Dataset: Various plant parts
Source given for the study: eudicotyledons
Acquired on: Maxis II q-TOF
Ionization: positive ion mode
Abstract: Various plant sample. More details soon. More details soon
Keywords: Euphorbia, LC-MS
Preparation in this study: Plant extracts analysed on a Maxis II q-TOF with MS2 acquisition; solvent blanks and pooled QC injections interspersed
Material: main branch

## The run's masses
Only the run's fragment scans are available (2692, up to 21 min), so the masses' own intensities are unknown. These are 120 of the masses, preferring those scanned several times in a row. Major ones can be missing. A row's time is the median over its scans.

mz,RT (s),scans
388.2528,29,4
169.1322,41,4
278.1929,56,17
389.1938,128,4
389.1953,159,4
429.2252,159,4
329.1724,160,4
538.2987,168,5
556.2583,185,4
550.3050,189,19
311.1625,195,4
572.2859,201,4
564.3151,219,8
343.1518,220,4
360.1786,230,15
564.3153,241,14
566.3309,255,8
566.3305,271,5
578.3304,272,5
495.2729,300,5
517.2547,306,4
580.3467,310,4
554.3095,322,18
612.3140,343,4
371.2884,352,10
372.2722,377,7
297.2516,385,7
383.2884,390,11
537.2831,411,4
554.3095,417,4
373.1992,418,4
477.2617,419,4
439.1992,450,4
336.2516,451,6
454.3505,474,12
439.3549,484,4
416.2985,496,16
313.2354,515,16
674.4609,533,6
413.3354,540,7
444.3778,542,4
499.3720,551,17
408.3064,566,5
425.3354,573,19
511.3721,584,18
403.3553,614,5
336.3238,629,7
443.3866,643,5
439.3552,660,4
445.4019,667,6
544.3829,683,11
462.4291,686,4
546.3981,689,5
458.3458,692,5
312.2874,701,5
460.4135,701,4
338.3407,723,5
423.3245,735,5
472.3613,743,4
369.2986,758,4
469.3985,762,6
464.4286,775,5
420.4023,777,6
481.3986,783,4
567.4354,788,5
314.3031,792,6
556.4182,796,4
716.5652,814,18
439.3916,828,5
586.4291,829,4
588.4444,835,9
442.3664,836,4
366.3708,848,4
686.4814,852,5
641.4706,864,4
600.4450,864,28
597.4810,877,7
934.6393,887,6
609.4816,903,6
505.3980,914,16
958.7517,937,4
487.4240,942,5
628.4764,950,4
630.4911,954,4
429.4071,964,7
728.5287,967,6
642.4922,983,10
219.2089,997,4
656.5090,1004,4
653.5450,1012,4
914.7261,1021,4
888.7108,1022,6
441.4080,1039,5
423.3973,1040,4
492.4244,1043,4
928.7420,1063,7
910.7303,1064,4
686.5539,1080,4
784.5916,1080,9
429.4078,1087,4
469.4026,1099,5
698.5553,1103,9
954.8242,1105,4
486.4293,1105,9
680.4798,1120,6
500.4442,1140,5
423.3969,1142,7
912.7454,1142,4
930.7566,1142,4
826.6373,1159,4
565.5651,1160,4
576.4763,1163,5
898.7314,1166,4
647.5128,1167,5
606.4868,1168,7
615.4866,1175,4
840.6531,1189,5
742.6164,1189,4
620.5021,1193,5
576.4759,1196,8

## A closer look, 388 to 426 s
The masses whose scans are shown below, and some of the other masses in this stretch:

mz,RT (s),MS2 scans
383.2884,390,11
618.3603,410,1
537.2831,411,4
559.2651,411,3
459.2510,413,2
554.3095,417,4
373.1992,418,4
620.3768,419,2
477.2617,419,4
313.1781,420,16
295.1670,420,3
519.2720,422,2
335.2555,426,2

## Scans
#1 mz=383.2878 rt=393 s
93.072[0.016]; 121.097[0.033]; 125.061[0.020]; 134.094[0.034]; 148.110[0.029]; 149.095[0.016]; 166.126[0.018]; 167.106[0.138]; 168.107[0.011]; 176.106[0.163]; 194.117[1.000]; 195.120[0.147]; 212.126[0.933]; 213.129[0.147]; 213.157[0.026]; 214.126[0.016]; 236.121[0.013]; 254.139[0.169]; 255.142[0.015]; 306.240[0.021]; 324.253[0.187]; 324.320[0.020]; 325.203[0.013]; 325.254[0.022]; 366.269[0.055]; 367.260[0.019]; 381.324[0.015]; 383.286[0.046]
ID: Peaks explained: 212.126 C11H18NO3+, 194.117 C11H16NO2+. Ion C21H39N2O4+, likely [M+NH4]+ of C21H35NO4; structure open. Estimated probability 0.95.

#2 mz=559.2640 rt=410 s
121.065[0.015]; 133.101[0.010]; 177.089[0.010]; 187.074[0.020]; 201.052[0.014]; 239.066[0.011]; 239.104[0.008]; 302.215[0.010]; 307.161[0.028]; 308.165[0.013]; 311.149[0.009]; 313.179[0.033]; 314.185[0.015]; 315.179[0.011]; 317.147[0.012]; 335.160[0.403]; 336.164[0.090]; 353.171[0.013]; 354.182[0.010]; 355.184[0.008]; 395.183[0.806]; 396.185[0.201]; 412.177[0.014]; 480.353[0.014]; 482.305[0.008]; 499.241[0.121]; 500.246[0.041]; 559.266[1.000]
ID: Mass differences fit C2H4O2 to 499.241. Ion C32H40NaO7+, likely [M+Na]+ of C32H40O7; structure open. This ion alone may not settle the call. Estimated probability 0.73.

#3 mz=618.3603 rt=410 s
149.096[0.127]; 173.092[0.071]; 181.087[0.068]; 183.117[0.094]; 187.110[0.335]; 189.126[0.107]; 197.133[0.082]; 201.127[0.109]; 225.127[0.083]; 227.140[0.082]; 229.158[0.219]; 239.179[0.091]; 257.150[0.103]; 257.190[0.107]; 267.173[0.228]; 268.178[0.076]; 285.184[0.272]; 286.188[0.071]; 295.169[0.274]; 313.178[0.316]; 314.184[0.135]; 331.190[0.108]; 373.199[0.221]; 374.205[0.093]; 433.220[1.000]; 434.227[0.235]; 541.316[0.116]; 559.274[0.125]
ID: Formula candidates: C27H57NO12P+, score 0.12; C34H52NO9+, score 0.11. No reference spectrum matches.

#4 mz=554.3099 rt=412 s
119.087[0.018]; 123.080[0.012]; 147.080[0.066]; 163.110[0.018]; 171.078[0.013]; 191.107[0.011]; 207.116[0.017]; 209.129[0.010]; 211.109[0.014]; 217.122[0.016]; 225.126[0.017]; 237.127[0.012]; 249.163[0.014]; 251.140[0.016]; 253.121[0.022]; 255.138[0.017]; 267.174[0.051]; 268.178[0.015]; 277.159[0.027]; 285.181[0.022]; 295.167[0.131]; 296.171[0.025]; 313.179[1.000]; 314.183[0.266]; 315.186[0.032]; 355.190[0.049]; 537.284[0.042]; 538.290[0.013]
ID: Ion C32H44NO7+, likely [M+NH4]+ of C32H40O7; structure open. Estimated probability 0.79.

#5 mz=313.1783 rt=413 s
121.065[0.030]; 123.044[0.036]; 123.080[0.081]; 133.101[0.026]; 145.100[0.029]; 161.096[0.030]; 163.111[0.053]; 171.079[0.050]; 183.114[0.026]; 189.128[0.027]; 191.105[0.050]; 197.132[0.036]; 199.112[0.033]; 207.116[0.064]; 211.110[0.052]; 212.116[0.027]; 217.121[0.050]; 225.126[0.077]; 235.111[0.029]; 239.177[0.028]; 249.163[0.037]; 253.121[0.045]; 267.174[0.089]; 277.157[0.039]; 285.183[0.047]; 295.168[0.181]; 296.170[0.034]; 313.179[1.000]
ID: Mass differences fit H2O to 295.168, CO to 285.183, 2 H2O to 277.157, CH2O2 to 267.174. Ion formula probably C20H25O3+. A better scan would help confirm this. Estimated probability 0.84.

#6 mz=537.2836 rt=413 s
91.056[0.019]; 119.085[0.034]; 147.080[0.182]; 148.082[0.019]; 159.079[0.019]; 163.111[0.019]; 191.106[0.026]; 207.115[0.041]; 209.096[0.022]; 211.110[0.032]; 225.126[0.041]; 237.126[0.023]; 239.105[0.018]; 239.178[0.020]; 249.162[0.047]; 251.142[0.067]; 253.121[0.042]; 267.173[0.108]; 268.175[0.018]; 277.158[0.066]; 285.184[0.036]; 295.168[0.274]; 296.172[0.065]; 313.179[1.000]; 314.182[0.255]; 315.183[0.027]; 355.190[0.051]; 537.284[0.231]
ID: Comes out with scan 2, and the two masses fit one molecule, C32H40O7, as [M+Na]+ there and [M+H]+ here. That would make the ion C32H41O7+.

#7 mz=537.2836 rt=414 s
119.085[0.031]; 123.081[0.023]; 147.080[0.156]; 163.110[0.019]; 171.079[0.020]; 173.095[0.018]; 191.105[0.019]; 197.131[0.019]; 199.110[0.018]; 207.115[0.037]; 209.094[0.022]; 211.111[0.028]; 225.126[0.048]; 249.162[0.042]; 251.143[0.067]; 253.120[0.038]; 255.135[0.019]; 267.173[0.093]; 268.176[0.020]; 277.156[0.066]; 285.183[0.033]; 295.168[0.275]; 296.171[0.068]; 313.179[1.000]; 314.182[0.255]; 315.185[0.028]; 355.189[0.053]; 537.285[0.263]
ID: Appears at about the same time as scan 2, and together they fit one molecule, C32H40O7, as [M+Na]+ there and [M+H]+ here. So this ion is probably C32H41O7+.

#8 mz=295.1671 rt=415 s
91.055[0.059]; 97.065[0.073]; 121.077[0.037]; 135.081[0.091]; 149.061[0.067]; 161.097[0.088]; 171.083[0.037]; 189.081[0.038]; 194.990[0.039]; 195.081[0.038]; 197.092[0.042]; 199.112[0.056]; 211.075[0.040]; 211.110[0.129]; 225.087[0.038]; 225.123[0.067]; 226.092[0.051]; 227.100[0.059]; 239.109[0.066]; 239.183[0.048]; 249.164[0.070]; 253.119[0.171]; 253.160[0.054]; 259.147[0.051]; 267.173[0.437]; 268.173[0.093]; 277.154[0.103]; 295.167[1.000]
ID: Mass differences fit H2O to 277.154, CO to 267.173, C3H6 to 253.119, CH2O2 to 249.164. The ion is C20H23O2+. A better scan would help confirm this. Estimated probability 0.94.
Structure candidates for C20H22O2 [M+H]+, most likely first: Norgestrienone, C#CC1(O)CCC2C3CCC4=CC(=O)CCC4=C3C=CC21C, p=0.20; something else, p=0.80

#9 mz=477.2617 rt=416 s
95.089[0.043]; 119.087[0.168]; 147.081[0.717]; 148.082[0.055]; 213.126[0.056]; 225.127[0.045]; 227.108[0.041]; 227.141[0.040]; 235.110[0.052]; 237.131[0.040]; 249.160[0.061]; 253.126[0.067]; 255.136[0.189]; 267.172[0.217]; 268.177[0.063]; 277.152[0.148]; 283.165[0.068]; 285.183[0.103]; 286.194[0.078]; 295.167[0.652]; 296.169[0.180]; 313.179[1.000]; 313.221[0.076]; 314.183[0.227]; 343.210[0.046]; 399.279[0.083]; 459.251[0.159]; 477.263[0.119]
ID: Mass differences fit H2O to 459.251. Formula candidates: C25H37N2O7+, score 0.16. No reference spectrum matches.

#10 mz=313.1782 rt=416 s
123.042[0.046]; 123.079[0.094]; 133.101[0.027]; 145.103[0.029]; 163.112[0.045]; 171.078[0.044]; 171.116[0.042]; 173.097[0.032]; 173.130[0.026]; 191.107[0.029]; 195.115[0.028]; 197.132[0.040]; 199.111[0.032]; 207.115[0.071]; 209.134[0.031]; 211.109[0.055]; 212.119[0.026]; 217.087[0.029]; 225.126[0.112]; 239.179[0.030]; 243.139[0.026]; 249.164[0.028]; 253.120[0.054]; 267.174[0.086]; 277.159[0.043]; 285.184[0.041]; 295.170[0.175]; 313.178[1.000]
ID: Mass differences fit CO to 285.184, 2 H2O to 277.159, CH2O2 to 267.174, C2H2O3 to 239.179. The ion is C20H25O3+. A better scan would help confirm this. Estimated probability 0.93.

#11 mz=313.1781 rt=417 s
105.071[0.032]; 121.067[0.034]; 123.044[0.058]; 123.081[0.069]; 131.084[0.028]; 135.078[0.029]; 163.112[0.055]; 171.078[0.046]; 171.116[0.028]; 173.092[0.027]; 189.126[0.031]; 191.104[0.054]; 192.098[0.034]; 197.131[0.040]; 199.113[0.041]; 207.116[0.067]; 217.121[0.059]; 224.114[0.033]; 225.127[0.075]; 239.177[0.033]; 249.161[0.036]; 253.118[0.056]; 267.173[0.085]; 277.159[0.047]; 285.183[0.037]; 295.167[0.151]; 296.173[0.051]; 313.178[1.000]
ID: Mass differences fit H2O to 295.167, CO to 285.183, 2 H2O to 277.159, CH2O2 to 267.173. Ion formula probably C20H25O3+. A better scan would help confirm this. Estimated probability 0.88.

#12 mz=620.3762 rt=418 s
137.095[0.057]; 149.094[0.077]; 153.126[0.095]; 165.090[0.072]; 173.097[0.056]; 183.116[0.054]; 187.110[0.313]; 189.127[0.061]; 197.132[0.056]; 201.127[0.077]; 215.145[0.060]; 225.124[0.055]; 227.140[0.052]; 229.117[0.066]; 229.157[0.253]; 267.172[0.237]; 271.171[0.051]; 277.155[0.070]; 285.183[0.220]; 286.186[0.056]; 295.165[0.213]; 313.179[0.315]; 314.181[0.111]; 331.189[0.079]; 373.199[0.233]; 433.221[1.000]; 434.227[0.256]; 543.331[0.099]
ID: Formula candidates: C34H54NO9+, score 0.14. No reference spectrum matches.

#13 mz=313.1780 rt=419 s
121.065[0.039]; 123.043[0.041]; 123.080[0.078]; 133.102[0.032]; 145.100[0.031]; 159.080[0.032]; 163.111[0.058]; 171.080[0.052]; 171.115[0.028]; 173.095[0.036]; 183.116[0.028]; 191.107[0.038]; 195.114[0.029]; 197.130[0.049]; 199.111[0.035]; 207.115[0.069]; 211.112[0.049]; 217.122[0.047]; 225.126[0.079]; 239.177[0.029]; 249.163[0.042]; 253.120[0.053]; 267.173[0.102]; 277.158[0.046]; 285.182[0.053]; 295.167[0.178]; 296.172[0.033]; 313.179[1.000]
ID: Mass differences fit H2O to 295.167, CO to 285.182, 2 H2O to 277.158, CH2O2 to 267.173. Ion formula probably C20H25O3+. A better scan would help confirm this. Estimated probability 0.76.

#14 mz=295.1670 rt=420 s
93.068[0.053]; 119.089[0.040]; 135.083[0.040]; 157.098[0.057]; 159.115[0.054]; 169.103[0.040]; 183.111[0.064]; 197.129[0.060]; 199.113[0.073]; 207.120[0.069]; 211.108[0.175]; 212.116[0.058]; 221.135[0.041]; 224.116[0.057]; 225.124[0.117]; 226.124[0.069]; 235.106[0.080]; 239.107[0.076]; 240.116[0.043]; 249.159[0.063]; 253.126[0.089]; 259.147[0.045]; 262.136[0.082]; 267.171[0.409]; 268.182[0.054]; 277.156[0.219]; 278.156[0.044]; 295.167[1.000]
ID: Mass differences fit H2O to 277.156, CO to 267.171, 2 H2O to 259.147, CH2O2 to 249.159. The ion is C20H23O2+. A better scan would help confirm this.

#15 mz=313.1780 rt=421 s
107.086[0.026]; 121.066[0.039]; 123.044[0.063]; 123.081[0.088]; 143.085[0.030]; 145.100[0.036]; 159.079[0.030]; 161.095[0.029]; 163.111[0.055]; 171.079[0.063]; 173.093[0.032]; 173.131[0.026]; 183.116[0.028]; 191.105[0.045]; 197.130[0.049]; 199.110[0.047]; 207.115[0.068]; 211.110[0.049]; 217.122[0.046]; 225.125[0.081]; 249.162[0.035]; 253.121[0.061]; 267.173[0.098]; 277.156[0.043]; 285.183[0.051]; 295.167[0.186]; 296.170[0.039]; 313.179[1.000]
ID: Mass differences fit H2O to 295.167, CO to 285.183, 2 H2O to 277.156, CH2O2 to 267.173. Ion formula probably C20H25O3+. A better scan would help confirm this. Estimated probability 0.90.

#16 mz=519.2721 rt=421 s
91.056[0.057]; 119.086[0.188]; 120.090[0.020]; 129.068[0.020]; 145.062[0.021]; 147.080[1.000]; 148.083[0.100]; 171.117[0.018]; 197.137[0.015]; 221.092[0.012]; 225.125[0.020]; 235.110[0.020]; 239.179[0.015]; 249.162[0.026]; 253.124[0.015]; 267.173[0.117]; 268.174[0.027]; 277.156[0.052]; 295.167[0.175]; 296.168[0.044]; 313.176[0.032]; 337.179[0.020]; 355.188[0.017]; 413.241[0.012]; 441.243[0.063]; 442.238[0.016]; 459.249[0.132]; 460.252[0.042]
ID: Mass differences fit C2H4O2 to 459.249. Formula candidates: C27H39N2O8+, score 0.14. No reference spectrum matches.

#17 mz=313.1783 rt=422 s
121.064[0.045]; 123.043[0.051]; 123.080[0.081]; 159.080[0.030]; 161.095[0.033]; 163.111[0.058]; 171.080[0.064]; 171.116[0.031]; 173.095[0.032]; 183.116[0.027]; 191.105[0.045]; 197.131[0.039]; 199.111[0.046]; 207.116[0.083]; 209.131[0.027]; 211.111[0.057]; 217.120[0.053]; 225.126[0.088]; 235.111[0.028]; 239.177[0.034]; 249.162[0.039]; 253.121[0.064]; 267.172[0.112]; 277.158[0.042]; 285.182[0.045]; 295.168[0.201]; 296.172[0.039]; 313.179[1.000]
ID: Mass differences fit H2O to 295.168, CO to 285.182, 2 H2O to 277.158, CH2O2 to 267.172. The ion is C20H25O3+. A better scan would help confirm this. Estimated probability 0.92.

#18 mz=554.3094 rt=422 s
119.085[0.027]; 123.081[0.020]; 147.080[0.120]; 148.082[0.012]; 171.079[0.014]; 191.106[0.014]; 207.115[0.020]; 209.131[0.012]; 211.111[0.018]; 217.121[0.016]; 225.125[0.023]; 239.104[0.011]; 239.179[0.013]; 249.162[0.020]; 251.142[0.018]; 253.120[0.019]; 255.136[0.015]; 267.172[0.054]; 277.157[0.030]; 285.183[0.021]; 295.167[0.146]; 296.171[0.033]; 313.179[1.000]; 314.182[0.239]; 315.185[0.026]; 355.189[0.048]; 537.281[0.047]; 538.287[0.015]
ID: Ion C32H44NO7+, likely [M+NH4]+ of C32H40O7; structure open. Estimated probability 0.79.

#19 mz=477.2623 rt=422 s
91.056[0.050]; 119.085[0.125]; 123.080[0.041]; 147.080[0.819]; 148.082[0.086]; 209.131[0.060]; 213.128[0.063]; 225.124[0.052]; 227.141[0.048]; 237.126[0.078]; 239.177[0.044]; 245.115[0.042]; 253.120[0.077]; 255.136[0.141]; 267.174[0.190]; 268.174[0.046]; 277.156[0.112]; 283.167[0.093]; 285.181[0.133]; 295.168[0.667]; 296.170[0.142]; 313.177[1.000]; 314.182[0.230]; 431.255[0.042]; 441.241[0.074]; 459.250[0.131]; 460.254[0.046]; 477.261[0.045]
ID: Mass differences fit H2O to 459.250. Formula candidates: C25H37N2O7+, score 0.29; C22H41N2O7S+, score 0.09. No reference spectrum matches.

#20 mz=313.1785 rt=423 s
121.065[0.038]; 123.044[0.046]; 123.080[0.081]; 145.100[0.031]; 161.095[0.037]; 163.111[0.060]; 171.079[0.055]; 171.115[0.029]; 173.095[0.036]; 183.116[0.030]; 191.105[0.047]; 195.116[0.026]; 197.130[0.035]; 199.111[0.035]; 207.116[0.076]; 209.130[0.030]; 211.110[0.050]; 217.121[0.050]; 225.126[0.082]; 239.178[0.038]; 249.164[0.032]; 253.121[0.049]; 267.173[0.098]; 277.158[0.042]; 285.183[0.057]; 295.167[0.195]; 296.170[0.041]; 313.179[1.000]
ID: Mass differences fit H2O to 295.167, CO to 285.183, 2 H2O to 277.158, CH2O2 to 267.173. The ion is C20H25O3+. A better scan would help confirm this. Estimated probability 0.96.

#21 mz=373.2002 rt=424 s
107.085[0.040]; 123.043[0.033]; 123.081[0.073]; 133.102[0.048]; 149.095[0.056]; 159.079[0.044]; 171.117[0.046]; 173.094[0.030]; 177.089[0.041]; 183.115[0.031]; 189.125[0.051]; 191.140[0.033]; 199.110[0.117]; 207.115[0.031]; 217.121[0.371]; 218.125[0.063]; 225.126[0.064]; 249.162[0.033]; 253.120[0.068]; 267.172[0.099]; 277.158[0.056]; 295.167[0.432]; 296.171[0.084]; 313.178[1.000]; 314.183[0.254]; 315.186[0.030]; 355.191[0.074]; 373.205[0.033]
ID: Mass differences fit C2H4O2 to 313.178. Fragment formulas: 313.178 C20H25O3+, 295.167 C20H23O2+, 217.121 C14H17O2+, 199.110 C14H15O+. Ion C22H29O5+, likely [M+H]+ of C22H28O5; structure open. Estimated probability 0.83.

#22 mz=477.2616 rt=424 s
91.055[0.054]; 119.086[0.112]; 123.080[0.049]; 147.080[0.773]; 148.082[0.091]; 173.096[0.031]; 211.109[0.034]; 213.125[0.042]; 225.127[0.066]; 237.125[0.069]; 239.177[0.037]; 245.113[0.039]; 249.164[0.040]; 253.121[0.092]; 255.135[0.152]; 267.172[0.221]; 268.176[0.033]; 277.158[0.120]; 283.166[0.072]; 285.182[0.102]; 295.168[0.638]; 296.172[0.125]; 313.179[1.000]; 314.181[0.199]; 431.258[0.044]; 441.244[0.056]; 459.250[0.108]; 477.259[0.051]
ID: Mass differences fit H2O to 459.250. Formula candidates: C23H42O8P+, score 0.70; C22H41N2O7S+, score 0.10. If right, neutral C23H41O8P, [M+H]+. If C23H42O8P+: assigned ions: 277.158 C13H26O4P+, 267.172 C12H28O4P+, 147.080 C10H11O+, 119.086 C9H11+. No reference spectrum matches.

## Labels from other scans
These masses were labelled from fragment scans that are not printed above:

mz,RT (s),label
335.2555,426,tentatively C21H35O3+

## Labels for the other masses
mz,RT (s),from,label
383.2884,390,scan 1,probably C21H35NO4 [M+NH4]+
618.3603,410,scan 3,unknown
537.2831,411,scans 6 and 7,probably C32H40O7 [M+H]+
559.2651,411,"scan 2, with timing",probably [M+Na]+ of the molecule that gives 537.2831 (C32H40O7)
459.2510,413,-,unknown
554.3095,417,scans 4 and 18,probably C32H40O7 [M+NH4]+
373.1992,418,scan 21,probably C22H28O5 [M+H]+
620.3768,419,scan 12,unknown
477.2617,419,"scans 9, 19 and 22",unknown
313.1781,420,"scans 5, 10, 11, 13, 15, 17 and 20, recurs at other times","tentatively C20H25O3+ (perhaps background, or a peak's tail)"
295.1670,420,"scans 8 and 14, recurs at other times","probably C20H23O2+ (perhaps background, or a peak's tail)"
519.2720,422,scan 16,unknown

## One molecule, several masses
- At 411 s, 2 masses probably come from one molecule, C32H40O7: 537.2831 [M+H]+ and 559.2651 [M+Na]+.